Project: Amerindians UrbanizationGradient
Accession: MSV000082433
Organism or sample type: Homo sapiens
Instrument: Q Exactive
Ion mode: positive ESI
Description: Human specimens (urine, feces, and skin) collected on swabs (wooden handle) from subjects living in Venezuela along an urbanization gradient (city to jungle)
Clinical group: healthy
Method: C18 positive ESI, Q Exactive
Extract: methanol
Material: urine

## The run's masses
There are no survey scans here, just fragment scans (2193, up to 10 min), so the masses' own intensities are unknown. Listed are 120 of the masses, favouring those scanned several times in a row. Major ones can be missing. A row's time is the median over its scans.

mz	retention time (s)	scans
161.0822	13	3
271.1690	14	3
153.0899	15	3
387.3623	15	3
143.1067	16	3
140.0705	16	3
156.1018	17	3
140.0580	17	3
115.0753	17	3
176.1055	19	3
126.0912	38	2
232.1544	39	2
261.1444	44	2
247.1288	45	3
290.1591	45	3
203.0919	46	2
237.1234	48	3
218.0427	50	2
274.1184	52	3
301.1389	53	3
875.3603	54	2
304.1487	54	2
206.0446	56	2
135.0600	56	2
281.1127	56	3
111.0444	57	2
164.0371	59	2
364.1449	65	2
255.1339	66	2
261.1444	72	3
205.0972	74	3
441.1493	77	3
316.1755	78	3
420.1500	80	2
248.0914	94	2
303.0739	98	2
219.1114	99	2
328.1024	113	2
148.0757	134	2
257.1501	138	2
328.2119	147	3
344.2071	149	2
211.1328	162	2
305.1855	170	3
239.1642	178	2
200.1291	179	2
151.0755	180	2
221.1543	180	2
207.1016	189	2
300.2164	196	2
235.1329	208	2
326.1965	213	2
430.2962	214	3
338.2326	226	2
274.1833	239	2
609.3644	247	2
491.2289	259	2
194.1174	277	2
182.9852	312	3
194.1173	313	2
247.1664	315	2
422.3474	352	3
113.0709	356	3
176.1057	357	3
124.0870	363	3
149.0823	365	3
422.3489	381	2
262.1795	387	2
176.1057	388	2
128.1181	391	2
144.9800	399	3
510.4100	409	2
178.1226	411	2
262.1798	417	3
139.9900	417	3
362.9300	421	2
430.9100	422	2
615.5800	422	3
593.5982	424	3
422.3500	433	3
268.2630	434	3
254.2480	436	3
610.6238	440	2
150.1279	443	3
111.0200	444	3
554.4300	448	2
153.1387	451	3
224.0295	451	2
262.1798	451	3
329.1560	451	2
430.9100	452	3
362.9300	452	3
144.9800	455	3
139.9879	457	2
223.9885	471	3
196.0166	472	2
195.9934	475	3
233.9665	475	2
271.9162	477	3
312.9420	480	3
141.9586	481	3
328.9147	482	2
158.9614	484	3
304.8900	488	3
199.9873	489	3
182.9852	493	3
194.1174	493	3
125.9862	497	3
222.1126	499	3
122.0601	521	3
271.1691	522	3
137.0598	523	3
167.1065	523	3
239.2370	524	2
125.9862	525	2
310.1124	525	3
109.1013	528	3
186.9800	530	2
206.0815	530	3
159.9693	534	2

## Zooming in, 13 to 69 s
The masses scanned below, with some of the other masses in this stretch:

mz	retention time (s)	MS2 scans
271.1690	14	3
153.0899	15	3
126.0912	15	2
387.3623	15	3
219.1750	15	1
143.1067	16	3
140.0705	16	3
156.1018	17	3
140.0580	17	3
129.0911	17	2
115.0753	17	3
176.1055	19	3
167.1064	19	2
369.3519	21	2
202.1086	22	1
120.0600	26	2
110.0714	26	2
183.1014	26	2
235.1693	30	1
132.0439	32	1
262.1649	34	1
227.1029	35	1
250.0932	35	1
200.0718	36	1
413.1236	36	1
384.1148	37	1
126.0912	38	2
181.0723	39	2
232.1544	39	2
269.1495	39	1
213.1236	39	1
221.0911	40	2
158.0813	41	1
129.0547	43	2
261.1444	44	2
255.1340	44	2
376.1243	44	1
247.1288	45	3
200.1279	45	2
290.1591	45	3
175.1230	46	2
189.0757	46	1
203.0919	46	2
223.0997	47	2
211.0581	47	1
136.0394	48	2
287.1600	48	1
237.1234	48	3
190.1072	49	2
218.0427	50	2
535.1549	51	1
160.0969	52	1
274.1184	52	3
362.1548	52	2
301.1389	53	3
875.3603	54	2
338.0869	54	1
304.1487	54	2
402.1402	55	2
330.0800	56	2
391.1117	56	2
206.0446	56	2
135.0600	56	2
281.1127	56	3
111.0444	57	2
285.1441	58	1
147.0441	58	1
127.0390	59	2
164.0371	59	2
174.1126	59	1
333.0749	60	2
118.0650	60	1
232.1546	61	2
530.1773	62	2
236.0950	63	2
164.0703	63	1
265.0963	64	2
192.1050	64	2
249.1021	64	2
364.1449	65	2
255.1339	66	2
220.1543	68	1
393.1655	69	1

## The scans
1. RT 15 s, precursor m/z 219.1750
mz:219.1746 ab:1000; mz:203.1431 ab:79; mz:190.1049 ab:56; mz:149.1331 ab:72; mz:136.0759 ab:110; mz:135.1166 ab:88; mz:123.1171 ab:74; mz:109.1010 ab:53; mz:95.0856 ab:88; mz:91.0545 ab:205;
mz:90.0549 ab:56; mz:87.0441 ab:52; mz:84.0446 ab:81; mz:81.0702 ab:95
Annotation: Assigned ions: 95.0856 C7H11+, 91.0545 C7H7+, 81.0702 C6H9+. Ion formula C15H23O+; adduct and structure open.
Candidates for C15H22O [M+H]+, with the chance of each: beta-Sinensal, C=CC(=C)CCC=C(C)CCC=C(C)C=O: 32%; CC1(C)CCC=C(C2CC=C(C=O)CC2)C1: 4%; CC1=CCC(C(C)C)C2C=C(C=O)CCC12: 3%; something else: 61%

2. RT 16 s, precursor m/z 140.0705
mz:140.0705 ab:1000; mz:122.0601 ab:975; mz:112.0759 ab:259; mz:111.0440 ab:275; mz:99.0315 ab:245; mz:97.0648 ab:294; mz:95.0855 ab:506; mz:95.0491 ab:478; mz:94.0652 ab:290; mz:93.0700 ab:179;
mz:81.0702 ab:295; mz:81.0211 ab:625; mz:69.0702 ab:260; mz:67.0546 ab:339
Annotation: Fragments: 122.0601 C7H8NO+, 95.0491 C6H7O+. Ion formula C7H10NO2+; adduct and structure open.

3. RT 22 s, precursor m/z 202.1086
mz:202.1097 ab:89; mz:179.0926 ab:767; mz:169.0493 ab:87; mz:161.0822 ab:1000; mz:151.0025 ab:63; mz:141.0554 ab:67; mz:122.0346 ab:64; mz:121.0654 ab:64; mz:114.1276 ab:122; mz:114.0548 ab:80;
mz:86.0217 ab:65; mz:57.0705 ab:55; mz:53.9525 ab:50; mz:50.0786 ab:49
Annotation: Peaks explained: 161.0822 C8H9N4+, 57.0705 C4H9+. Ion formula C10H12N5+; adduct and structure open.

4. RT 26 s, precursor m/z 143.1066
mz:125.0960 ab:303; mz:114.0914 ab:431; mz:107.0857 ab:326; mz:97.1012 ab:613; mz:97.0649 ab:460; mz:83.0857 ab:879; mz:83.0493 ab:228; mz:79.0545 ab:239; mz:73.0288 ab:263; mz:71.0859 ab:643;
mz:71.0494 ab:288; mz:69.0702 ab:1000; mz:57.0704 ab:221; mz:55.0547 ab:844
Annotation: Neutral losses: 2 H2O to 107.0857, CH2O2 to 97.1012, C2H6O to 97.0649, C2H4O2 to 83.0857. Fragments: 83.0857 C6H11+, 69.0702 C5H9+, 55.0547 C4H7+. Likely formula C8H14O2 ([M+H]+, ion C8H15O2+).
Candidates for C8H14O2 [M+H]+, with the chance of each: CCCC1CCCC(=O)O1: 10%; something else: 90%

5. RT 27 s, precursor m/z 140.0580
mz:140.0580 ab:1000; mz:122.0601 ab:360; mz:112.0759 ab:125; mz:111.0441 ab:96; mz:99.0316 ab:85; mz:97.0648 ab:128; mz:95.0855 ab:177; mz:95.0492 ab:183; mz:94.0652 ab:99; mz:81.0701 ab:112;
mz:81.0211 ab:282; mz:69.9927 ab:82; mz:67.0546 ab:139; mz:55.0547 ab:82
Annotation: By mass alone: 94.0652 C6H8N+, 67.0546 C5H7+. No formula scored well. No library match.

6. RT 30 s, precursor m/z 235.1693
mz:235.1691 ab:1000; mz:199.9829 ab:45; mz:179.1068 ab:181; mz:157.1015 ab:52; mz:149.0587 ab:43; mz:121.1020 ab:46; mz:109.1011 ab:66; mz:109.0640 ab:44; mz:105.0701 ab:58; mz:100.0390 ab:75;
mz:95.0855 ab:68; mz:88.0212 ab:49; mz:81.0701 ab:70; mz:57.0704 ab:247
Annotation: Neutral losses: C4H8 to 179.1068. Fragment formulas: 179.1068 C11H15O2+, 109.1011 C8H13+, 105.0701 C8H9+, 95.0855 C7H11+, 81.0701 C6H9+, 57.0704 C4H9+. Likely 3,5-Ditert-butyl-4-hydroxybenzaldehyde, CC(C)(C)c1cc(C=O)cc(C(C)(C)C)c1O or a close isomer (C15H22O2, [M+H]+).
Candidates for C15H22O2 [M+H]+, with the chance of each: 3,5-Ditert-butyl-4-hydroxybenzaldehyde, CC(C)(C)c1cc(C=O)cc(C(C)(C)C)c1O: 48%; 3,5-Di-tert-butylsalicylaldehyde, CC(C)(C)c1cc(C=O)c(O)c(C(C)(C)C)c1: 9%; something else: 43%

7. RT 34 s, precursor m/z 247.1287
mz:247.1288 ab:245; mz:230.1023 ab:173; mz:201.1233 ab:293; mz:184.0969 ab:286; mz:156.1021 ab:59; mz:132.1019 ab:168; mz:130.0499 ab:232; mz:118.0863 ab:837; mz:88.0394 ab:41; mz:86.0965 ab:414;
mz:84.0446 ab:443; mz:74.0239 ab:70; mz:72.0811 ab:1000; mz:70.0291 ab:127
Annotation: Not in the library, but it fragments like gamma-Glutamylleucine (CC(C)CC(NC(=O)CCC(N)C(=O)O)C(=O)O) offset by -14.0157 = -CH2. 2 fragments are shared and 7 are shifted. Likely C10H18N2O5, observed as [M+H]+. Treat the relationship as a lead only.

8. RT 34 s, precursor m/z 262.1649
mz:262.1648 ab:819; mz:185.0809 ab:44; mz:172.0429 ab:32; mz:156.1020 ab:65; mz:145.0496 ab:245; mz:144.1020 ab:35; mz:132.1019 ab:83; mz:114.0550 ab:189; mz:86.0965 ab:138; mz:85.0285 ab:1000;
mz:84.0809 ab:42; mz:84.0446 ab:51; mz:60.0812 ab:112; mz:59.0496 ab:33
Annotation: Assigned product ions: 145.0496 C6H9O4+, 114.0550 C5H8NO2+, 85.0285 C4H5O2+. Fragments are those of a acylcarnitine. Mass fits CAR 5:0;O, C12H23NO5, as [M+H]+.

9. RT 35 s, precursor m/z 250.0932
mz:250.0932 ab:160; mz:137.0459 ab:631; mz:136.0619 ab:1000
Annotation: Assigned product ions: 137.0459 C5H5N4O+, 136.0619 C5H6N5+. Likely formula C10H11N5O3 ([M+H]+, ion C10H12N5O3+).
Candidates for C10H11N5O3 [M+H]+, with the chance of each: Nc1ncnc2c1ncn2C1OC(CO)C2OC21: 11%; Nc1ncnc2c1ncn2C1C=C(O)C(CO)O1 (in silico): 7%; Nc1ncnc2c1ncn2C1OC(CO)=CC1O: 6%; 2-(6-aminopurin-9-yl)-5-methylideneoxolane-3,4-diol, C=C1OC(n2cnc3c(N)ncnc32)C(O)C1O: 3%; something else: 73%

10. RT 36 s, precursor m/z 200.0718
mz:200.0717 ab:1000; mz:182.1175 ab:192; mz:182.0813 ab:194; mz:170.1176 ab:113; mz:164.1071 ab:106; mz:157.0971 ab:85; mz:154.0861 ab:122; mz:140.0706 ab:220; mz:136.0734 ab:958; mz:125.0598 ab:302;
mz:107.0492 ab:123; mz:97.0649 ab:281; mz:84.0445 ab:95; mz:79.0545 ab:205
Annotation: Likely formula C7H15NO2S ([M+Na]+, ion C7H15NNaO2S+). Another ion of the same compound would help confirm this.

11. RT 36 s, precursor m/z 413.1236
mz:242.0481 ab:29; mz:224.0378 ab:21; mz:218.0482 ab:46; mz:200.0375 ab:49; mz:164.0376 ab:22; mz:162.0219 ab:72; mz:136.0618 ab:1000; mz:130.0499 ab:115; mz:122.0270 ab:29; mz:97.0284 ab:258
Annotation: Likely formula C15H20N6O6S ([M+H]+, ion C15H21N6O6S+). Class: 5'-deoxyribonucleosides.
Candidates for C15H20N6O6S [M+H]+, with the chance of each: CC(=O)NC(CSCC1OC(n2cnc3c(N)ncnc32)C(O)C1O)C(=O)O (in silico): 22%; something else: 78%

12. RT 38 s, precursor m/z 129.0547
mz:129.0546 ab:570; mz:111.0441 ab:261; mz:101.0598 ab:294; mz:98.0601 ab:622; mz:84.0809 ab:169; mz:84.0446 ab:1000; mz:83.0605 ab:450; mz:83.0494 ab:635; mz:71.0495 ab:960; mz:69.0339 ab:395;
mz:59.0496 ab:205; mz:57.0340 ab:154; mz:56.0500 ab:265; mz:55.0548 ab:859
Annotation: Neutral losses: CO to 101.0598, CH2O2 to 83.0494, C2H4O2 to 69.0339, C2H2O3 to 55.0548. By mass alone: 84.0446 C4H6NO+, 83.0605 C4H7N2+, 83.0494 C5H7O+, 71.0495 C4H7O+, 55.0548 C4H7+. No formula scored well. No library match.

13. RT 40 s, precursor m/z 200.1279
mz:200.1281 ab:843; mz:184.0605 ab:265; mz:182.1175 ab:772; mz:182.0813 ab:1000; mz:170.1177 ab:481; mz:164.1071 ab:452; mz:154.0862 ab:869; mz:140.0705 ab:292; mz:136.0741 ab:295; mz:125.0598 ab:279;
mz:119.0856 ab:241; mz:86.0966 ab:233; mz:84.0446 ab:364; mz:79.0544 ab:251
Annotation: Neutral losses: H2O to 182.1175, CH2O to 170.1177, 2 H2O to 164.1071, C2H6O to 154.0862. Ion formula C10H18NO3+; adduct and structure open.

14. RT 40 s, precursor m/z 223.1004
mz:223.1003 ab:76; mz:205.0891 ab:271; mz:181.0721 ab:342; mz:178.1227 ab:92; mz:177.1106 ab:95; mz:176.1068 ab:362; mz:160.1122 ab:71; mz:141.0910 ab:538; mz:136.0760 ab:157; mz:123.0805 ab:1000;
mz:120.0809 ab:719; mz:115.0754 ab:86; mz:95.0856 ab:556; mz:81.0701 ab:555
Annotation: Neutral losses: H2O to 205.0891. By mass alone: 160.1122 C11H14N+, 120.0809 C8H10N+, 95.0856 C7H11+, 81.0701 C6H9+. No formula scored well. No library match.

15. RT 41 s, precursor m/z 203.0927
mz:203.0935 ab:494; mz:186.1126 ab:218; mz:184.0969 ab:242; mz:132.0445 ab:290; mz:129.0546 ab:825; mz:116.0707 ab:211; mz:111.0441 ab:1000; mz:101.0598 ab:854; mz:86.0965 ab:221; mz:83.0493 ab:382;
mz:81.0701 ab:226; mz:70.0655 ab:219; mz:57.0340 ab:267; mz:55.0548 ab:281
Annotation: Neutral losses: C6H10O4 to 57.0340. By mass alone: 86.0965 C5H12N+, 83.0493 C5H7O+, 81.0701 C6H9+, 57.0340 C3H5O+, 55.0548 C4H7+. No formula scored well. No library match.

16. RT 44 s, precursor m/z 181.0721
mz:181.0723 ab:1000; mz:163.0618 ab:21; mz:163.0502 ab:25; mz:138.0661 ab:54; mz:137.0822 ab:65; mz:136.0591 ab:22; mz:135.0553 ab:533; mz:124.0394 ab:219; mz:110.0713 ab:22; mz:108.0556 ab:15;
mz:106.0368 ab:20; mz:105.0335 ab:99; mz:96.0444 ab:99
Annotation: Neutral losses: HNCO to 138.0661, CO2 to 137.0822. Fragment formulas: 138.0661 C6H8N3O+, 137.0822 C6H9N4+, 124.0394 C6H6NO2+, 96.0444 C5H6NO+. Ion formula C7H9N4O2+; adduct and structure open.

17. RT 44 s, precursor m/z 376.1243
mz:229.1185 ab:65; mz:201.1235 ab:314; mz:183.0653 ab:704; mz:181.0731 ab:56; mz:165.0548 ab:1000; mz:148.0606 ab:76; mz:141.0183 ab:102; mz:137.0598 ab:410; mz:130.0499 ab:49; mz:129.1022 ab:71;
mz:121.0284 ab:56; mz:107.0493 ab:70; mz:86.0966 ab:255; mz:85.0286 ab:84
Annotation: Ion formula C15H22NO10+; adduct and structure open. Class: Organooxygen compounds.

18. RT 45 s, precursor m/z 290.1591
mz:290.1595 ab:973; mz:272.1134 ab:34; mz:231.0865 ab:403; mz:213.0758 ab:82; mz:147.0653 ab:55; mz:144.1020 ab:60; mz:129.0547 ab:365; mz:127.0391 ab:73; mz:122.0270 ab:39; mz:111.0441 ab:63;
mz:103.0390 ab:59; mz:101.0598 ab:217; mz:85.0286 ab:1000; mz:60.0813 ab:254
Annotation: Neutral losses: C3H9N to 231.0865. Fragments: 231.0865 C10H15O6+, 213.0758 C10H13O5+, 129.0547 C6H9O3+, 101.0598 C5H9O2+, 85.0286 C4H5O2+, 60.0813 C3H10N+. A weak lead: CAR 6:1;O2, C13H23NO6, [M+H]+.

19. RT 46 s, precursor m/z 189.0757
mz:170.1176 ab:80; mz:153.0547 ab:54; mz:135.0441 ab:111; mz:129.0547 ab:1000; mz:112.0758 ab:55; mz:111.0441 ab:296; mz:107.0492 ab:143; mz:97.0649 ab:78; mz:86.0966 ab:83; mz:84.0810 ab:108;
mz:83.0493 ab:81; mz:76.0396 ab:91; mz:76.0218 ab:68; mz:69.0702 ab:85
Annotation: Assigned ions: 129.0547 C6H9O3+, 111.0441 C6H7O2+, 107.0492 C7H7O+. Formula C8H12O5 ([M+H]+), rings plus double bonds: 3. No structure assigned.

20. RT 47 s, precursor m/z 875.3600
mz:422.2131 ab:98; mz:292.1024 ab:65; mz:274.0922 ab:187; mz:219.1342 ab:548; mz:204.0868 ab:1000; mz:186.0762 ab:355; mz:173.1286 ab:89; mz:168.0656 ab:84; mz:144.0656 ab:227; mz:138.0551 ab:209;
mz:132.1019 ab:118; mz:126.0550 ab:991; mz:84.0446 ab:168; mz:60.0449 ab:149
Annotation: Assigned ions: 219.1342 C9H19N2O4+, 204.0868 C8H14NO5+, 126.0550 C6H8NO2+. Best ion formula, uncertain: C34H59N4O22+.

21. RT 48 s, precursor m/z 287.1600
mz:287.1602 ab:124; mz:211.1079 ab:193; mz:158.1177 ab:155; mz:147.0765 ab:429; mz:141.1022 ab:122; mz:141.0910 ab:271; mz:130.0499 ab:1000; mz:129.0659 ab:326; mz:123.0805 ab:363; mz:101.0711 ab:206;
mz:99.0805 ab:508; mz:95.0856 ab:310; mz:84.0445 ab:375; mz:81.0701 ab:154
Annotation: Neutral losses: C5H7NO3 to 158.1177, C6H10O4 to 141.1022. Peaks explained: 147.0765 C5H11N2O3+, 130.0499 C5H8NO3+, 129.0659 C5H9N2O2+, 123.0805 C8H11O+, 99.0805 C6H11O+, 84.0445 C4H6NO+. Likely formula C13H22N2O5 ([M+H]+, ion C13H23N2O5+). Class: Carboxylic acids and derivatives.

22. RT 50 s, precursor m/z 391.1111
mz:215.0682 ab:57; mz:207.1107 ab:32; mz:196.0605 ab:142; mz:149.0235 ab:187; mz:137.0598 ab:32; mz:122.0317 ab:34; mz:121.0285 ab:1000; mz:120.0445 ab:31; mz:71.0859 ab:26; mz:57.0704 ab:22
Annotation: Assigned product ions: 196.0605 C9H10NO4+, 149.0235 C8H5O3+, 121.0285 C7H5O2+. Ion formula C18H19N2O8+; adduct and structure open.

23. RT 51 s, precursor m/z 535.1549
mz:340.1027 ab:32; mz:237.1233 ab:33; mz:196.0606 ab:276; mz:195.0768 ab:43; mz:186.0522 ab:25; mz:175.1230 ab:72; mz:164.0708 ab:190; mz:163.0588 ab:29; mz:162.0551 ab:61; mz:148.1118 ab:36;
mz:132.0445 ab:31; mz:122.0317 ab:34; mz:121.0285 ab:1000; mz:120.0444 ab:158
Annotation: Assigned product ions: 196.0606 C9H10NO4+, 175.1230 C11H15N2+, 164.0708 C9H10NO2+, 162.0551 C9H8NO2+, 121.0285 C7H5O2+, 120.0444 C7H6NO+. Best ion formula, uncertain: C24H27N2O12+.

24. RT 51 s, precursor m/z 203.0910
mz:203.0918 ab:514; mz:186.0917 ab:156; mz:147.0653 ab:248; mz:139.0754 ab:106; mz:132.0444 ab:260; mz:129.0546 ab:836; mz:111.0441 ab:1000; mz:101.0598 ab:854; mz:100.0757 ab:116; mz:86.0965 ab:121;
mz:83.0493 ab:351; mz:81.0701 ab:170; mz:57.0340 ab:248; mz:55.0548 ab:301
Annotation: Fragments: 147.0653 C6H11O4+, 129.0546 C6H9O3+, 111.0441 C6H7O2+, 101.0598 C5H9O2+, 83.0493 C5H7O+, 55.0548 C4H7+. Ion C9H15O5+; neutral C9H14O5, RDBE 3; structure open.

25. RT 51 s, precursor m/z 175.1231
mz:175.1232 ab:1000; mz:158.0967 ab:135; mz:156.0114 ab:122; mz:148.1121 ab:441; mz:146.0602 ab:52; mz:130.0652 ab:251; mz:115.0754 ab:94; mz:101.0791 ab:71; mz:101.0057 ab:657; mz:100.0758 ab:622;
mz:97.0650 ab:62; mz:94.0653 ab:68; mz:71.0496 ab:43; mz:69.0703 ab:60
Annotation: Neutral losses: NH3 to 158.0967, HCN to 148.1121, C2H7N to 130.0652. Ion formula C11H15N2+; adduct and structure open. A better scan would help confirm this.

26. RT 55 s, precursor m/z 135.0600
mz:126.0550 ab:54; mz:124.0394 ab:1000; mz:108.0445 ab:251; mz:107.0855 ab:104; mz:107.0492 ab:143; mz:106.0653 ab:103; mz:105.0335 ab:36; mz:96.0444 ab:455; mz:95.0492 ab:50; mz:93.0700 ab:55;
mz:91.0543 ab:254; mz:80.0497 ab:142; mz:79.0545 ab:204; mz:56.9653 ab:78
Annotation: No formula scored well. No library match.

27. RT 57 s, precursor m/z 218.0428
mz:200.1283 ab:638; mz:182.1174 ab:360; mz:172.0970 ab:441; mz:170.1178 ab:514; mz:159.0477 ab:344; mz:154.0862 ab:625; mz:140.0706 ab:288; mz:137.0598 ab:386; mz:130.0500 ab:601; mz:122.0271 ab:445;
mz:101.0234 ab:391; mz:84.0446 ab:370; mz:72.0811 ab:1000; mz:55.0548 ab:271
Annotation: By mass alone: 130.0500 C5H8NO3+, 101.0234 C4H5O3+, 84.0446 C4H6NO+, 55.0548 C4H7+. No formula scored well. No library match.

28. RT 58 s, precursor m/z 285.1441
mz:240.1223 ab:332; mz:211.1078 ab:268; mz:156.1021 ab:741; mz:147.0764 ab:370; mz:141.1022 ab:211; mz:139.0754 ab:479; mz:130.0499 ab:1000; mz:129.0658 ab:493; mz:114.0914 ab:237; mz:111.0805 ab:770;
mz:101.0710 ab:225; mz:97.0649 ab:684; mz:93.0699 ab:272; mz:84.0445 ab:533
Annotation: Assigned product ions: 156.1021 C8H14NO2+, 130.0499 C5H8NO3+, 111.0805 C7H11O+. Level 3: related to FA 9:2 amide of glutamine, with +O -CH2 (+1.9793 Da). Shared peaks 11, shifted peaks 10. Likely C13H20N2O5, observed as [M+H]+. The formula is firmer than the structure.

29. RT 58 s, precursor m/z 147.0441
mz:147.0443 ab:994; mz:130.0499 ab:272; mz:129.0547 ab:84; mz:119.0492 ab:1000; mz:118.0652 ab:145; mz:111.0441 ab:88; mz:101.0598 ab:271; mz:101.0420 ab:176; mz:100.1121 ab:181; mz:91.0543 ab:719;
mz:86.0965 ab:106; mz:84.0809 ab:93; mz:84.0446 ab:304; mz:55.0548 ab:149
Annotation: Neutral losses: CO to 119.0492. By mass alone: 91.0543 C7H7+, 84.0809 C5H10N+, 84.0446 C4H6NO+, 55.0548 C4H7+. No formula scored well. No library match.

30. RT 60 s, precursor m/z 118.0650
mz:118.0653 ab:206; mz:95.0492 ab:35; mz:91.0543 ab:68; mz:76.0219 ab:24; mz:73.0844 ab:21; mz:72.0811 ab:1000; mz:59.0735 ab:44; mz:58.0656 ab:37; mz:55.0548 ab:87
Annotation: Ion formula C8H8N+; adduct and structure open. Some main peaks are unassigned, so the spectrum may be mixed.

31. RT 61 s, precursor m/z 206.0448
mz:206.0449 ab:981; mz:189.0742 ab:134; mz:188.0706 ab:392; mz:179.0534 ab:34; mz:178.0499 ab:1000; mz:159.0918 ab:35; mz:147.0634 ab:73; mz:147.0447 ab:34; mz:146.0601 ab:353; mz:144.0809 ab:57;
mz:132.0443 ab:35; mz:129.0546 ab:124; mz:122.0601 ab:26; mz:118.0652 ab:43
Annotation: Neutral losses: CO to 178.0499. Assigned product ions: 178.0499 C9H8NO3+, 118.0652 C8H8N+. Likely xanthurenic acid, O=C(O)c1cc(O)c2cccc(O)c2n1 (C10H7NO4, [M+H]+). Class: Quinolines and derivatives.
Candidates for C10H7NO4 [M+H]+, with the chance of each: xanthurenic acid, O=C(O)c1cc(O)c2cccc(O)c2n1: 75%; something else: 25%

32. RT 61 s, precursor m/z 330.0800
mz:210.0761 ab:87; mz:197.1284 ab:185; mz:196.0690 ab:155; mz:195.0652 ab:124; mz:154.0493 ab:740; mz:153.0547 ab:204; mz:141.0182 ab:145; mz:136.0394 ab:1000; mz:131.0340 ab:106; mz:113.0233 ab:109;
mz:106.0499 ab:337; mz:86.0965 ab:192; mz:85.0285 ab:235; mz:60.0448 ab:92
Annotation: Neutral losses: C6H8O6 to 154.0493. Peaks explained: 154.0493 C7H8NO3+, 136.0394 C7H6NO2+, 106.0499 C3H8NO3+, 85.0285 C4H5O2+. Best ion formula, uncertain: C13H16NO9+.

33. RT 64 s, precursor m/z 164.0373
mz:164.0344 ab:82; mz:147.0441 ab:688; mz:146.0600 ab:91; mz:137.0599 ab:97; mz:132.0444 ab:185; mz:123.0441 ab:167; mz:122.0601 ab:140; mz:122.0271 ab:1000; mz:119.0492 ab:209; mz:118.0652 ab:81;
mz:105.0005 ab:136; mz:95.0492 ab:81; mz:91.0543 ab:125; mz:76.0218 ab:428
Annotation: Neutral losses: C2H2O to 122.0271. Assigned product ions: 122.0271 C3H8NO2S+, 105.0005 C3H5O2S+, 76.0218 C2H6NS+. [M+H]+ of C5H9NO3S; a weak lead is N-acetyl-l-cysteine, CC(=O)NC(CS)C(=O)O or something close to it. Class: Carboxylic acids and derivatives.
Candidates for C5H9NO3S [M+H]+, with the chance of each: N-acetyl-l-cysteine, CC(=O)NC(CS)C(=O)O: 41%; something else: 59%

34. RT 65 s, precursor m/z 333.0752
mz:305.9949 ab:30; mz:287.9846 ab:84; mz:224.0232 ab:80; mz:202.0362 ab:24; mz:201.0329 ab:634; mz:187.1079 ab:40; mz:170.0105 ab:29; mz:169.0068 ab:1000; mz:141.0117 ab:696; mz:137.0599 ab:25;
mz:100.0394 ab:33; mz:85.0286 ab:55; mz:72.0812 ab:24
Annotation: Neutral losses: C5H8O4 to 201.0329. Fragments: 224.0232 C6H10NO6S+, 201.0329 C7H9N2O3S+, 169.0068 C6H5N2O2S+, 141.0117 C5H5N2OS+, 85.0286 C4H5O2+. Likely COC(=O)Cc1cn(C2OC(CO)C(O)C2O)c(=S)[nH]c1=O (C12H16N2O7S, [M+H]+). Class: Pyrimidine nucleosides.
Candidates, with the chance of each: COC(=O)Cc1cn(C2OC(CO)C(O)C2O)c(=S)[nH]c1=O as [M+H]+: 74%; COC(=O)CSc1[nH]c(=O)cc[n+]1C1OC(CO)C(O)C1O as [M+H]+: 4%; something else: 22%

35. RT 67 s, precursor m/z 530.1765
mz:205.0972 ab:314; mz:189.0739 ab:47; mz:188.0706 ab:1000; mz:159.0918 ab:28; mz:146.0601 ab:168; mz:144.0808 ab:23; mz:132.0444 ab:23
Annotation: Tentative formulas, best first: C25H28N3O10+ 0.08. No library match.

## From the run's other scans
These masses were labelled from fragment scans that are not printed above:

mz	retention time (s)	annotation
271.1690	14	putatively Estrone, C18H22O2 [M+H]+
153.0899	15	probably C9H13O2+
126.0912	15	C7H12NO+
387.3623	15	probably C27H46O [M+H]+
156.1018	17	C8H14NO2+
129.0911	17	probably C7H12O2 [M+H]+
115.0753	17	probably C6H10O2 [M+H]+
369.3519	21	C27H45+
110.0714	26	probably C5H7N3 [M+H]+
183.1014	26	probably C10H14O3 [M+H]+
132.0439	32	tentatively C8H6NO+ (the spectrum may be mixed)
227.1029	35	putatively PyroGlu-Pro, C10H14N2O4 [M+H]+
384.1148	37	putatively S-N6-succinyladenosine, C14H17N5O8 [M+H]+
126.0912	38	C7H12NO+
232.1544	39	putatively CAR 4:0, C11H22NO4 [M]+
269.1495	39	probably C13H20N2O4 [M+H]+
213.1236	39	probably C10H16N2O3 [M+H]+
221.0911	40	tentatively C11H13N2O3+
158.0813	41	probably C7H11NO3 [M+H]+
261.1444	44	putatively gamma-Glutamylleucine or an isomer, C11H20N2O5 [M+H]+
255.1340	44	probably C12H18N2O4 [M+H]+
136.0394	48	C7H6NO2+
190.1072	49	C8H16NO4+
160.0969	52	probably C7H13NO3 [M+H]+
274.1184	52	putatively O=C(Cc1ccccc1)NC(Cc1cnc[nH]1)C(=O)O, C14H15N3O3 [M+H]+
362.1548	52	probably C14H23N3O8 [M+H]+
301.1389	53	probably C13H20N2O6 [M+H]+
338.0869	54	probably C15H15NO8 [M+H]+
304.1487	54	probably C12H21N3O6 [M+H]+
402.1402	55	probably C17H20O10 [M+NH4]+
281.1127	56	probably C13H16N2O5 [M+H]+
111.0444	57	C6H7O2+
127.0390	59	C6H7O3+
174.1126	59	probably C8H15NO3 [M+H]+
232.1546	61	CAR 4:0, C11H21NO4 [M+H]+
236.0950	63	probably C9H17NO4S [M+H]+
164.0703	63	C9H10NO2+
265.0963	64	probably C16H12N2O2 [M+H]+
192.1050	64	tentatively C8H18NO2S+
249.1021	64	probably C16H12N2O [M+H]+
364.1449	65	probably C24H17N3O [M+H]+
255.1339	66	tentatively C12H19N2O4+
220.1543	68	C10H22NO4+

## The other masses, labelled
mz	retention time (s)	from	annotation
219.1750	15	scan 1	C15H23O+
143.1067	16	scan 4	probably C8H14O2 [M+H]+
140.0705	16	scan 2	C7H10NO2+
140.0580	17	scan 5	unlabelled
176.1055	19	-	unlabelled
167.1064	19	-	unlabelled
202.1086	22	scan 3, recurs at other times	C10H12N5+ (perhaps background, or a peak's tail)
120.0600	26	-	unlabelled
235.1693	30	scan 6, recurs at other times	likely 3,5-Ditert-butyl-4-hydroxybenzaldehyde or an isomer, C15H22O2 [M+H]+, usually a lab contaminant (perhaps background, or a peak's tail)
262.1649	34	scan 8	CAR 5:0;O, C12H23NO5 [M+H]+
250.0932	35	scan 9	probably C10H11N5O3 [M+H]+
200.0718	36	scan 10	probably C7H15NO2S [M+Na]+
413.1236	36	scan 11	probably C15H20N6O6S [M+H]+
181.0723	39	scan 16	probably C7H9N4O2+
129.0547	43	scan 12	unlabelled
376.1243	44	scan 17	C15H22NO10+
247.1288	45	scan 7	probably C10H18N2O5 [M+H]+
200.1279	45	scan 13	C10H18NO3+
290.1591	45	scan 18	tentatively CAR 6:1;O2, C13H23NO6 [M+H]+
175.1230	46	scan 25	probably C11H15N2+
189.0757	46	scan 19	probably C8H12O5 [M+H]+
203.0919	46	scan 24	C9H15O5+
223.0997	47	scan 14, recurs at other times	unlabelled (perhaps background, or a peak's tail)
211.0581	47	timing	probably [M+Na]+ of the molecule that gives 189.0757 (C8H12O5)
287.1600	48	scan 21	probably C13H22N2O5 [M+H]+
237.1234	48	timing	probably [M+H-H2O]+ of the molecule that gives 255.1340 (C12H18N2O4)
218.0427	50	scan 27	unlabelled
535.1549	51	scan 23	tentatively C24H27N2O12+
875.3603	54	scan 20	tentatively C34H59N4O22+
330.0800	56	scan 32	tentatively C13H16NO9+
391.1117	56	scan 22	C18H19N2O8+
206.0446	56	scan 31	likely xanthurenic acid, C10H7NO4 [M+H]+
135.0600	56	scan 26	unlabelled
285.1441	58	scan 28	probably C13H20N2O5 [M+H]+
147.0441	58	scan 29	unlabelled
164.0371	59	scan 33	tentatively N-acetyl-l-cysteine or an isomer, C5H9NO3S [M+H]+
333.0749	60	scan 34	likely COC(=O)Cc1cn(C2OC(CO)C(O)C2O)c(=S)[nH]c1=O, C12H16N2O7S [M+H]+
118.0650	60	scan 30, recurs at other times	probably C8H8N+ (the spectrum may be mixed) (perhaps background, or a peak's tail)
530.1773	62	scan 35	unlabelled
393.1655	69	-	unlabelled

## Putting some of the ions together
- At 44 s, 2 masses probably come from one molecule, C12H18N2O4: 255.1340 [M+H]+ and 237.1234 [M+H-H2O]+.
- At 46 s, 2 masses probably come from one molecule, C8H12O5: 189.0757 [M+H]+ and 211.0581 [M+Na]+.